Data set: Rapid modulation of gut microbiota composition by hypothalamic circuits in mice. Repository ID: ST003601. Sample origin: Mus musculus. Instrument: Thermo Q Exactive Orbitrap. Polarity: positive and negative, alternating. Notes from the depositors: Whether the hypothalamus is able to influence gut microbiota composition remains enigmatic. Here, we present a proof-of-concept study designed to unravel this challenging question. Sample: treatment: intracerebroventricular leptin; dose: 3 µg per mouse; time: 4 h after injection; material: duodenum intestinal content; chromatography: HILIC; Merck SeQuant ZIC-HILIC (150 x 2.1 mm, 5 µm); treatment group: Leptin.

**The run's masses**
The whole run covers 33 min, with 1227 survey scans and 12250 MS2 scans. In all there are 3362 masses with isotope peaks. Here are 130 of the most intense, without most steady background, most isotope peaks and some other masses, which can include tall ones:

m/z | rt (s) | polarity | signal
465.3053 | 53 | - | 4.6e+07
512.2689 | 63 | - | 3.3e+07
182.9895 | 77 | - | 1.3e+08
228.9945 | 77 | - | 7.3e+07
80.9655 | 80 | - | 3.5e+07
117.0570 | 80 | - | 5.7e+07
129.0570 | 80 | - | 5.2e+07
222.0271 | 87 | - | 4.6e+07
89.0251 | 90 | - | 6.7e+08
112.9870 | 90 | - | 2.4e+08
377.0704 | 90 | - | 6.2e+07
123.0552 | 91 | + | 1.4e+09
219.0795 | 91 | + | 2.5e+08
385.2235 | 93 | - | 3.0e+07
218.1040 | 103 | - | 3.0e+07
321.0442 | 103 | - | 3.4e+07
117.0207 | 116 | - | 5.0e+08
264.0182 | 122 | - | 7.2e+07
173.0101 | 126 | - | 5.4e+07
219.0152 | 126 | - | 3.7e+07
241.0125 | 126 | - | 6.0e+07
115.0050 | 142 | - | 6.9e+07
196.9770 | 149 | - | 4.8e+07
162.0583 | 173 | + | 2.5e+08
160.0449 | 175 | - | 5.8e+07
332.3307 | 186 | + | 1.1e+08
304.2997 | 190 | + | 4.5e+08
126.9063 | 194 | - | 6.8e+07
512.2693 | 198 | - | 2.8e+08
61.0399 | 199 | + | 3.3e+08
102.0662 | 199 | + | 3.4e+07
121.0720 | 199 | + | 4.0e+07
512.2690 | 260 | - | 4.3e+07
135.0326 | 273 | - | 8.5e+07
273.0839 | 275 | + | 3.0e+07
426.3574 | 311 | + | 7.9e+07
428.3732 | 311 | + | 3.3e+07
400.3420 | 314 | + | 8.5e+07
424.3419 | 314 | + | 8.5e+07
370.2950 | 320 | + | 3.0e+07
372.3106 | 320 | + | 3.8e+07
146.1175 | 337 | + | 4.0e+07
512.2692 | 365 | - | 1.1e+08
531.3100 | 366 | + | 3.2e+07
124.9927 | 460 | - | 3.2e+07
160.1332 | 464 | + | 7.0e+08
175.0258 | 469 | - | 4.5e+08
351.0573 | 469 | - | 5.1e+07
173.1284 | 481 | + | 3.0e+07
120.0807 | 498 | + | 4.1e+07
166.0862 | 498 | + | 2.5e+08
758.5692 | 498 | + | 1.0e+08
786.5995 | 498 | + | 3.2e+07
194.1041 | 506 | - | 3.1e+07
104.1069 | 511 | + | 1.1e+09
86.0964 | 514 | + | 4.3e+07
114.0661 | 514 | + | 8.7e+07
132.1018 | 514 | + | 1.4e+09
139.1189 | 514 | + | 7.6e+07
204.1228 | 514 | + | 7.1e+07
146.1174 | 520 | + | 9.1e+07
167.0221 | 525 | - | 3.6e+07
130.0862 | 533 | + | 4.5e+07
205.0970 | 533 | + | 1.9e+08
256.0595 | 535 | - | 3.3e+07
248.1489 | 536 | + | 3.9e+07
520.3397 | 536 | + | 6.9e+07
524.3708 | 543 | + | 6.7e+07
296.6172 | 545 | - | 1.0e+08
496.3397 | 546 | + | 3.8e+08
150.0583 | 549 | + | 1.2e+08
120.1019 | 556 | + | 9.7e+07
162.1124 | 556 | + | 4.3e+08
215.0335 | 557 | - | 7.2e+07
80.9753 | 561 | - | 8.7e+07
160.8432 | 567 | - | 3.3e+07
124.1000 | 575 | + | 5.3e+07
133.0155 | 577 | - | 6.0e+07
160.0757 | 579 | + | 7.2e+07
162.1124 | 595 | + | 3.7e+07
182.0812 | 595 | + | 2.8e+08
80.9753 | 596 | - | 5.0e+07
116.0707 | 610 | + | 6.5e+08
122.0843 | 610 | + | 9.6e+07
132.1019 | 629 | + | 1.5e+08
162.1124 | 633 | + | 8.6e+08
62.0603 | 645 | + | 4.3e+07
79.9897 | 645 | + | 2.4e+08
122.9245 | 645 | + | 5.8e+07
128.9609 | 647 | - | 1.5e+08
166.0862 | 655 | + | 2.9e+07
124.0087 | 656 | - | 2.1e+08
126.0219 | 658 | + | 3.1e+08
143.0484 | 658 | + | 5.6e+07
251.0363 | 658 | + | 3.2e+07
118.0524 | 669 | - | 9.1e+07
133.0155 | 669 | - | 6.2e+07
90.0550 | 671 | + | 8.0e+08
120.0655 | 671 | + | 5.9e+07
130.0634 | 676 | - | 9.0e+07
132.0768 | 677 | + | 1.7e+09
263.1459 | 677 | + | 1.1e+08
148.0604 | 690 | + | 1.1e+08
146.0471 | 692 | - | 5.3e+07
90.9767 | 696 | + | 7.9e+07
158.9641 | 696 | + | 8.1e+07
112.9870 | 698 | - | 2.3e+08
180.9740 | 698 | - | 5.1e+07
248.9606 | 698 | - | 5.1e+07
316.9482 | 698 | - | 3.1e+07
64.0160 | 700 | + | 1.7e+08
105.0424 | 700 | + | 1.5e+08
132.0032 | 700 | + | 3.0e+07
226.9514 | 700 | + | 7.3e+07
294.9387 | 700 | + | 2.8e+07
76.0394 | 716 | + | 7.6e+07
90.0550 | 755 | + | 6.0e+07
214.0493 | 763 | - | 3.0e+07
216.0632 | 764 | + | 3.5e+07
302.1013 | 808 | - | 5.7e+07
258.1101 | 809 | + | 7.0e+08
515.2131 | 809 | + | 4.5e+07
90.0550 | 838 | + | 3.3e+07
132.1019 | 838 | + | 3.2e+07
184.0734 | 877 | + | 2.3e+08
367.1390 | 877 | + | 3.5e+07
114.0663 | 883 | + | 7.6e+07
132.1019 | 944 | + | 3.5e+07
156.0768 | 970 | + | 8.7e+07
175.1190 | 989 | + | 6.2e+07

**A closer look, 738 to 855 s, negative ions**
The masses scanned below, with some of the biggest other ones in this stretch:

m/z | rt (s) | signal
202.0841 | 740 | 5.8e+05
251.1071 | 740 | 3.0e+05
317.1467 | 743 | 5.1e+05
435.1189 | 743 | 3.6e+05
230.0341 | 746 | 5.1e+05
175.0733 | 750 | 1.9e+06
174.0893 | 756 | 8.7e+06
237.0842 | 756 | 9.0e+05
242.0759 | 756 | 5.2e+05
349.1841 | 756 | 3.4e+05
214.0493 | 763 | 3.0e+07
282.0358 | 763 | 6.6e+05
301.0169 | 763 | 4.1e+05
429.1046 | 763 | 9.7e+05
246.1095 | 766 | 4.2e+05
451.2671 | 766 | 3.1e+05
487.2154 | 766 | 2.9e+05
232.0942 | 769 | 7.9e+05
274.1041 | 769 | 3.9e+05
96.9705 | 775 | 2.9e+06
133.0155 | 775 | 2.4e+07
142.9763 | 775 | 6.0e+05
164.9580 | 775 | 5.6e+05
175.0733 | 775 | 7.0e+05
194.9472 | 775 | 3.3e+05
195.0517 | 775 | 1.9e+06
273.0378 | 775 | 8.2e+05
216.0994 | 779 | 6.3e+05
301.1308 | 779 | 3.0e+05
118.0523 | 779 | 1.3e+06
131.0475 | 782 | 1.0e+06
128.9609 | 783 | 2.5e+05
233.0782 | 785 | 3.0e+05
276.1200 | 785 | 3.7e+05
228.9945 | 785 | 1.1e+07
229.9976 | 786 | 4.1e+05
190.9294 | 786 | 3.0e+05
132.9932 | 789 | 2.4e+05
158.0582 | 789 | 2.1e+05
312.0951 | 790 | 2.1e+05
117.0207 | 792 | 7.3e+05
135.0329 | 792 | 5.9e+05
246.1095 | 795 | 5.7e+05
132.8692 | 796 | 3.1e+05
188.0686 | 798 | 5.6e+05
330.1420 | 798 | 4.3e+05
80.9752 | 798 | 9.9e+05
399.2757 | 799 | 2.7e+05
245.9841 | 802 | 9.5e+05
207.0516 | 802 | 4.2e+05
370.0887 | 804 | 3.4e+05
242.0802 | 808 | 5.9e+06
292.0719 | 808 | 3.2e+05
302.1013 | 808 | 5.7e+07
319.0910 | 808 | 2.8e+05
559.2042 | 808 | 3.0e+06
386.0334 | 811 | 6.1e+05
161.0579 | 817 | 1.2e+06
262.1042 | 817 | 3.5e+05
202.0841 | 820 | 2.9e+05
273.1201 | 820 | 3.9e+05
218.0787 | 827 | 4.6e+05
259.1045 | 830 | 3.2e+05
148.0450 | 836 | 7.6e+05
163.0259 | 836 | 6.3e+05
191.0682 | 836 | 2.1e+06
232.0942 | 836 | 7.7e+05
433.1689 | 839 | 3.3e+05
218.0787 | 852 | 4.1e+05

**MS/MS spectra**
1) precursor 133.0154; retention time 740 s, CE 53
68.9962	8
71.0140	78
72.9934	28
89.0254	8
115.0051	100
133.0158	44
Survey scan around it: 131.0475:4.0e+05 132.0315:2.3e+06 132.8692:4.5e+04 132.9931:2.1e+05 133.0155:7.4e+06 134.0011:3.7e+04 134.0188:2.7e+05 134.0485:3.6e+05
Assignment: Ion formula probably C5HN4O-. This scan alone may not settle the call.

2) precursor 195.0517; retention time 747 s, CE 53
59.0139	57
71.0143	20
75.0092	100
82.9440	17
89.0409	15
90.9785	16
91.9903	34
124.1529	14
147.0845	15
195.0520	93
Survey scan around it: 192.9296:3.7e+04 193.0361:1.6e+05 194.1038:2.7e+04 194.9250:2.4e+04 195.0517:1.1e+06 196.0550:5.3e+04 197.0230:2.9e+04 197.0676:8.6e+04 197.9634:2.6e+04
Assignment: Tentatively Gluconic acid, O=C(O)C(O)C(O)C(O)C(O)CO or a related isomer (C6H12O7, [M-H]-).
Chance of each structure for C6H12O7 [M-H]-:
Gluconic acid, O=C(O)C(O)C(O)C(O)C(O)CO (0.16)
1,3,4,5,6,6-hexahydroxyhexan-2-one, O=C(CO)C(O)C(O)C(O)C(O)O (0.04)
6-(hydroxymethyl)oxane-2,2,3,4,5-pentol, OCC1OC(O)(O)C(O)C(O)C1O (0.03)
something else (0.77)
Peak formulas, by exact mass:
195.0520 C6H11O7- (precursor)
75.0092 C2H3O3-
71.0143 C3H3O2-
59.0139 C2H3O2-

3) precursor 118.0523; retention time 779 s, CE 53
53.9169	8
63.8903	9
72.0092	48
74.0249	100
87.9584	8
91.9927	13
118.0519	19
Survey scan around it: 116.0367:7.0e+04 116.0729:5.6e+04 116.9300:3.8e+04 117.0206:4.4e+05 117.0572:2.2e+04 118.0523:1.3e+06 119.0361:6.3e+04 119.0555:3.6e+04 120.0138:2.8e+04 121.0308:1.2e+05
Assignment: Fragments with one fitting formula: 74.0249 C2H4NO2-, 72.0092 C2H2NO2-. Often a marker: 74.0249 (glycinate); isomers are possible. No confident formula. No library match.

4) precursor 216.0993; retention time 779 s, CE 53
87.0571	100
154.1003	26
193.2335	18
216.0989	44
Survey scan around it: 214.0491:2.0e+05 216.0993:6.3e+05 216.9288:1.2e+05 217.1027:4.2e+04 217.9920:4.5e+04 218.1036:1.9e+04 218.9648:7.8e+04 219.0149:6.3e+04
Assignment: Tentatively Alanyl-l-glutamine, CC(N)C(=O)NC(CCC(N)=O)C(=O)O or a related isomer (C8H15N3O4, [M-H]-).
Chance of each structure for C8H15N3O4 [M-H]-:
Alanyl-l-glutamine, CC(N)C(=O)NC(CCC(N)=O)C(=O)O (0.41)
something else (0.59)
Peak formulas, by exact mass:
216.0989 C8H14N3O4- (precursor)
87.0571 C3H7N2O-

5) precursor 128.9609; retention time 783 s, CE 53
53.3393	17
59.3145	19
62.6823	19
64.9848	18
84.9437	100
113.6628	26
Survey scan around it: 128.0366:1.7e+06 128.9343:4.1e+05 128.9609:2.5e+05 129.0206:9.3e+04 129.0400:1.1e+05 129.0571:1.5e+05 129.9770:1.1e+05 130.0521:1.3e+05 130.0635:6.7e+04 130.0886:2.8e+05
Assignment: Likely inorganic or metal-containing ion. The spectrum may be mixed.

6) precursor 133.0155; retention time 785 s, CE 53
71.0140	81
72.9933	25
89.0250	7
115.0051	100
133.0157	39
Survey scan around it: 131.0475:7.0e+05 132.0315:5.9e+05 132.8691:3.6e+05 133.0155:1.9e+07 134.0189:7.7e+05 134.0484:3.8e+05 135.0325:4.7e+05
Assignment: Ion formula probably C5HN4O-. This scan alone may not settle the call.

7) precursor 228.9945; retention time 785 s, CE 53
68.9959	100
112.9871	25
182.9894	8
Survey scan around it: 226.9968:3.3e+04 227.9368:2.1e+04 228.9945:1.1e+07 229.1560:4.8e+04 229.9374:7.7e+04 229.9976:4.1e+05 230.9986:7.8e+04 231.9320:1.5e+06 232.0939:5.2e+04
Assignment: Ion formula probably C4H3F6O4-.
Peak formulas, by exact mass:
182.9894 C3HF6O2-
68.9959 CF3-

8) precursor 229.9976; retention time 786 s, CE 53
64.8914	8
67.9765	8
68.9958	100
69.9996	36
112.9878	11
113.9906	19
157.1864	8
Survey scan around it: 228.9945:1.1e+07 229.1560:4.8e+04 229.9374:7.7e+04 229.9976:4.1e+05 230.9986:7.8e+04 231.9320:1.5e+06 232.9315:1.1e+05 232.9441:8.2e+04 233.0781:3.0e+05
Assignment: Ion formula probably C4H3F6O4-. What was isolated is the M+1 isotope of that ion.

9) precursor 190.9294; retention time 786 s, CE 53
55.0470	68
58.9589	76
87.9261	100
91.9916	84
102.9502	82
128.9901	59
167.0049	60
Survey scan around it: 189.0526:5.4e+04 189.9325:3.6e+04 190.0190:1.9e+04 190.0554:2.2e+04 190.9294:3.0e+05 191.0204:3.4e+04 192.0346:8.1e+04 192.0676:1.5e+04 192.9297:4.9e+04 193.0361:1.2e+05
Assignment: Likely inorganic or metal-containing ion.

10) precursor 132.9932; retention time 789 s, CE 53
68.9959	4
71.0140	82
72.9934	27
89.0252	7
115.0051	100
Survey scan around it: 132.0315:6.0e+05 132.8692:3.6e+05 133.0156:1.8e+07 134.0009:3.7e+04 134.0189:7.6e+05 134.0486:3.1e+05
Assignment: Fragments with one fitting formula: 71.0140 C3H3O2-. No confident formula. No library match. The spectrum may be mixed.

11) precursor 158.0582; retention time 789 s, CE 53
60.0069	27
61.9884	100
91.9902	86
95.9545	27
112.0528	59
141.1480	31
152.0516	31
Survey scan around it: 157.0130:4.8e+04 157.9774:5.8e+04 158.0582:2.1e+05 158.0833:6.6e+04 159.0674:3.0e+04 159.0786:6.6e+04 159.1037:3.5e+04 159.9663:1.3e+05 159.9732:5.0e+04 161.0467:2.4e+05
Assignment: Ion formula probably C3H13NO4P-.

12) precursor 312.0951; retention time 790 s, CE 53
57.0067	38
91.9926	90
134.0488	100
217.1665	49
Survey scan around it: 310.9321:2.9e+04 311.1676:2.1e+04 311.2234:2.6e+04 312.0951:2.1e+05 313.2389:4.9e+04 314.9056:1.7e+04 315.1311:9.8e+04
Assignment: Tentatively Adenosine, Nc1ncnc2c1ncn2C1OC(CO)C(O)C1O or a related isomer (C10H13N5O4, [M+HCOO]-). Much of the strong signal is not assigned to this ion.

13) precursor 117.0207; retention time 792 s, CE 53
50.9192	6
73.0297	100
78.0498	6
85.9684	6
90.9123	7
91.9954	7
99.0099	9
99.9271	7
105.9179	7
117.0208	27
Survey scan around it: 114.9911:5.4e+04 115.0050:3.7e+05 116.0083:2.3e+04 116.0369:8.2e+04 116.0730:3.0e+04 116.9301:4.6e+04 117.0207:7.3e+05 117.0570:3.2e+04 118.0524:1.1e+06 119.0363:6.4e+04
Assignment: Ion formula probably C5HN4-. Another ion of the same compound would help confirm this.

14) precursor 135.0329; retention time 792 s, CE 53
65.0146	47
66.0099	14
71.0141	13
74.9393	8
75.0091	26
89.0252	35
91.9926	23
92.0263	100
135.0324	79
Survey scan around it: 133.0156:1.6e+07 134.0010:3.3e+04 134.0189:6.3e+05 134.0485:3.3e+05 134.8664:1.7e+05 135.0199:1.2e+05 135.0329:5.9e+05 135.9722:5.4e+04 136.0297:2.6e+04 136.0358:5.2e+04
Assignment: Precursor loses HNCO to 92.0263. No confident formula. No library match.

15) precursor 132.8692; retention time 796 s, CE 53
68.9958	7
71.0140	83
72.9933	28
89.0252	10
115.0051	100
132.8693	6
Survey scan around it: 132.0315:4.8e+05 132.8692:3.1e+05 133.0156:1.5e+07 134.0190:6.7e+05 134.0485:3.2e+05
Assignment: No confident formula. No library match. The spectrum may be mixed.

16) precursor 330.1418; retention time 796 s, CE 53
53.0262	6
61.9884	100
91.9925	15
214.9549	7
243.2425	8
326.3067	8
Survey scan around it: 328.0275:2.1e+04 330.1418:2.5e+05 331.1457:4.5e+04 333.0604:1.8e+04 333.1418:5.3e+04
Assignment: No confident formula. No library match.

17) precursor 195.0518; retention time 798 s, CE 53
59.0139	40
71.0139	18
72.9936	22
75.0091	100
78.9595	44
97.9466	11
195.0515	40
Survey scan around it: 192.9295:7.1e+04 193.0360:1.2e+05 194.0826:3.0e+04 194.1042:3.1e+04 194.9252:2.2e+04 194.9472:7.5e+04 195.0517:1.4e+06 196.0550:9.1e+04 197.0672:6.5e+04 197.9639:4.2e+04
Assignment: [M-H]- of C6H12O7; probably Gluconic acid, O=C(O)C(O)C(O)C(O)C(O)CO or a near isomer. Likely class: Organooxygen compounds.
Peak formulas, by exact mass:
195.0515 C6H11O7- (precursor)
75.0091 C2H3O3-
72.9936 C2HO3-
71.0139 C3H3O2-
59.0139 C2H3O2-

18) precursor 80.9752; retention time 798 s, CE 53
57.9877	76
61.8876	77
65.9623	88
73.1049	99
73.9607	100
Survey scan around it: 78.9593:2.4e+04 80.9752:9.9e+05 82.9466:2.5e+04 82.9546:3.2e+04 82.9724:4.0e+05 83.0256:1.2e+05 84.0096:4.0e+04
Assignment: Likely inorganic or metal-containing ion.

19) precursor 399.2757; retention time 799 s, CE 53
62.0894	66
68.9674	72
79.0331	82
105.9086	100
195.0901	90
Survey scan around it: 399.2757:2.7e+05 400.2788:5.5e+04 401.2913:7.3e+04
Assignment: Ion formula probably C22H39O6-. This scan alone may not settle the call. Much of the strong signal is not assigned to this ion.

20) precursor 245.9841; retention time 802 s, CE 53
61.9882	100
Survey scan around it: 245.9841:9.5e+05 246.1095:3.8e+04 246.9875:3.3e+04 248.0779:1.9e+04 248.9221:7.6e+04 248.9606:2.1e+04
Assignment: Ranked ion formulas (unconfirmed): C4H9NO7PS- 0.24. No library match.

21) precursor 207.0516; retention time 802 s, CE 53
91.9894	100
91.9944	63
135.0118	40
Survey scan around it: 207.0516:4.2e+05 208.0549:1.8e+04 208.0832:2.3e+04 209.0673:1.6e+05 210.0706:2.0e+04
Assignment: Ion formula probably C7H11O7-. This scan alone may not settle the call.

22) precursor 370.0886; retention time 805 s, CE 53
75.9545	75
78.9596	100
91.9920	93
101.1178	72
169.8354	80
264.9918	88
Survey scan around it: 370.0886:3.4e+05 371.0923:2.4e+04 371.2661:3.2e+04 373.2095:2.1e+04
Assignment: Ion formula probably C10H22NNaO10P-. Another ion of the same compound would help confirm this. Much of the strong signal is not assigned to this ion.

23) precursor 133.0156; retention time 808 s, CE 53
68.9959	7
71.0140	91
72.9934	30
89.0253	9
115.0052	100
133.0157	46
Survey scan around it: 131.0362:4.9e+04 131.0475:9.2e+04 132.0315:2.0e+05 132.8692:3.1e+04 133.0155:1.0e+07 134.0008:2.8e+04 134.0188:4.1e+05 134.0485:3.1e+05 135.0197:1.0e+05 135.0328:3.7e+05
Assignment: Ion formula probably C5HN4O-. This scan alone may not settle the call.

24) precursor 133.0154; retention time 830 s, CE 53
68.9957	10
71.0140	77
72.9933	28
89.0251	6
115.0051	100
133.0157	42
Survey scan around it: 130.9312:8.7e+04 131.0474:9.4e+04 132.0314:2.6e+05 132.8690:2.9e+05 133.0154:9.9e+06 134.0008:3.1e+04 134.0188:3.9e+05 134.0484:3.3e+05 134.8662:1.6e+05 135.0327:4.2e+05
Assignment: Ion formula probably C5HN4O-. This scan alone may not settle the call.

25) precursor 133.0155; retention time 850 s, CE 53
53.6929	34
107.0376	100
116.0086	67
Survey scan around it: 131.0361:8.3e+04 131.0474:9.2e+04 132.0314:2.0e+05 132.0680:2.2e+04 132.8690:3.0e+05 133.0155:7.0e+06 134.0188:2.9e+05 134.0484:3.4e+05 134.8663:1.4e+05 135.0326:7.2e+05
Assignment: Ion formula probably C5HN4O-. This scan alone may not settle the call. Much of the strong signal is not assigned to this ion.

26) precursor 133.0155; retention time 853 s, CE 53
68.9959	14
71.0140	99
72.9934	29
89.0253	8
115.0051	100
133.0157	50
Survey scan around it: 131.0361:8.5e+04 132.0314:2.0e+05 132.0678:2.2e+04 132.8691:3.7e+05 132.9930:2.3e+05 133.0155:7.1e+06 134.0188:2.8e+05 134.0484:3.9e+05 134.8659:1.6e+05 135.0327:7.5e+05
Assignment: Ion formula probably C5HN4O-. This scan alone may not settle the call.

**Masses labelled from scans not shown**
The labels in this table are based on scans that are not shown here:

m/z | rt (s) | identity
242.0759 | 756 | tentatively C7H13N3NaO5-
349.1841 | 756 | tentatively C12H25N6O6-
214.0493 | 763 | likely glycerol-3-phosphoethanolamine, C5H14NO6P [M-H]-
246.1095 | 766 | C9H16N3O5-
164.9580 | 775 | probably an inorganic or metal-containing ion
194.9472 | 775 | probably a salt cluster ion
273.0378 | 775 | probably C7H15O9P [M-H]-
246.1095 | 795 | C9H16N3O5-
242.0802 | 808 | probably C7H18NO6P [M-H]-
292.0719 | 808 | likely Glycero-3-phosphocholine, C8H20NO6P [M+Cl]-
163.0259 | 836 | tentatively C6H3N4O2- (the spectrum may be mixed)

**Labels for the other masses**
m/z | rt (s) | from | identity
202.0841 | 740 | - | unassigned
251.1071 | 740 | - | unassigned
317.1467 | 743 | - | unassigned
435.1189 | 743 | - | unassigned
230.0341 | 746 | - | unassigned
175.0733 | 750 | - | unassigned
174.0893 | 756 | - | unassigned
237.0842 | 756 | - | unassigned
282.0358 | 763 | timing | probably [M-H+HCOONa]- of the molecule that gives 214.0493 (likely glycerol-3-phosphoethanolamine)
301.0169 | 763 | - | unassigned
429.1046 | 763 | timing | probably [2M-H]- of the molecule that gives 214.0493 (likely glycerol-3-phosphoethanolamine)
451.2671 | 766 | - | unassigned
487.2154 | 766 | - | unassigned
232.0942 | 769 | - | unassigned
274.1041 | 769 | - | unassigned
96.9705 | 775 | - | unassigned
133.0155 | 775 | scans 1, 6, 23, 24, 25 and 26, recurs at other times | tentatively C5HN4O- (perhaps background, or a peak's tail)
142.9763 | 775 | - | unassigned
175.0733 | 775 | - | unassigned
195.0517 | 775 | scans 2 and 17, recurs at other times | likely Gluconic acid or an isomer, C6H12O7 [M-H]- (perhaps background, or a peak's tail)
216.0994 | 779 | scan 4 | tentatively Alanyl-l-glutamine or an isomer, C8H15N3O4 [M-H]-
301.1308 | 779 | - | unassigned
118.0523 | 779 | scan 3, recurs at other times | unassigned (perhaps background, or a peak's tail)
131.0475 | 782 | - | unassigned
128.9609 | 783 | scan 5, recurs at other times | probably an inorganic or metal-containing ion (perhaps background, or a peak's tail)
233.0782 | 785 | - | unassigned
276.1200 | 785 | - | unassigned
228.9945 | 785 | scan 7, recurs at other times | tentatively C4H3F6O4- (perhaps background, or a peak's tail)
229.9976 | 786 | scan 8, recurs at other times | perhaps an isotope peak of C4H3F6O4- (perhaps background, or a peak's tail)
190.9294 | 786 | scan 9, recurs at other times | probably an inorganic or metal-containing ion (perhaps background, or a peak's tail)
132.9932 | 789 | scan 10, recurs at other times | unassigned (perhaps background, or a peak's tail)
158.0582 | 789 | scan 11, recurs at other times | tentatively C3H13NO4P- (perhaps background, or a peak's tail)
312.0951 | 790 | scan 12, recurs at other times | tentatively Adenosine or an isomer, C10H13N5O4 [M+HCOO]- (the spectrum may be mixed) (perhaps background, or a peak's tail)
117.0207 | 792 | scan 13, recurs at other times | tentatively C5HN4- (perhaps background, or a peak's tail)
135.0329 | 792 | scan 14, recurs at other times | unassigned (perhaps background, or a peak's tail)
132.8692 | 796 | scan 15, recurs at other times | unassigned (perhaps background, or a peak's tail)
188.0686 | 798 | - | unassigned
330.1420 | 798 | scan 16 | unassigned
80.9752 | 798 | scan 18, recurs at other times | probably an inorganic or metal-containing ion (perhaps background, or a peak's tail)
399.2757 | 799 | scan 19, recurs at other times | tentatively C22H39O6- (the spectrum may be mixed) (perhaps background, or a peak's tail)
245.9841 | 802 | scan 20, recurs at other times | unassigned (perhaps background, or a peak's tail)
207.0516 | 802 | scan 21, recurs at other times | tentatively C7H11O7- (perhaps background, or a peak's tail)
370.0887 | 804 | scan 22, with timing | tentatively C10H22NNaO10P- (the spectrum may be mixed), though it may just be [M+CF3COO]- of the molecule that gives 292.0719 (likely Glycero-3-phosphocholine)
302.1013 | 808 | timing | probably [M+HCOO]- of the molecule that gives 292.0719 (likely Glycero-3-phosphocholine)
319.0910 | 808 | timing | probably [M+NO3]- of the molecule that gives 292.0719 (likely Glycero-3-phosphocholine)
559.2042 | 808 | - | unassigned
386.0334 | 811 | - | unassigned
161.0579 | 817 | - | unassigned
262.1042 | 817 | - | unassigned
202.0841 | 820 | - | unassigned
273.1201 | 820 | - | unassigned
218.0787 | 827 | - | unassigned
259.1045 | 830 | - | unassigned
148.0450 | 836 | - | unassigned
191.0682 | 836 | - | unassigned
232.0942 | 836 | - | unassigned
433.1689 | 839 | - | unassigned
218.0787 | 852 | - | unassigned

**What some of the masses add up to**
- At 763 s, 3 masses probably come from one molecule, likely glycerol-3-phosphoethanolamine (C5H14NO6P): 214.0493 [M-H]-, 282.0358 [M-H+HCOONa]- and 429.1046 [2M-H]-.
- At 808 s, 3 masses probably come from one molecule, likely Glycero-3-phosphocholine (C8H20NO6P): 292.0719 [M+Cl]-, 302.1013 [M+HCOO]- and 319.0910 [M+NO3]-.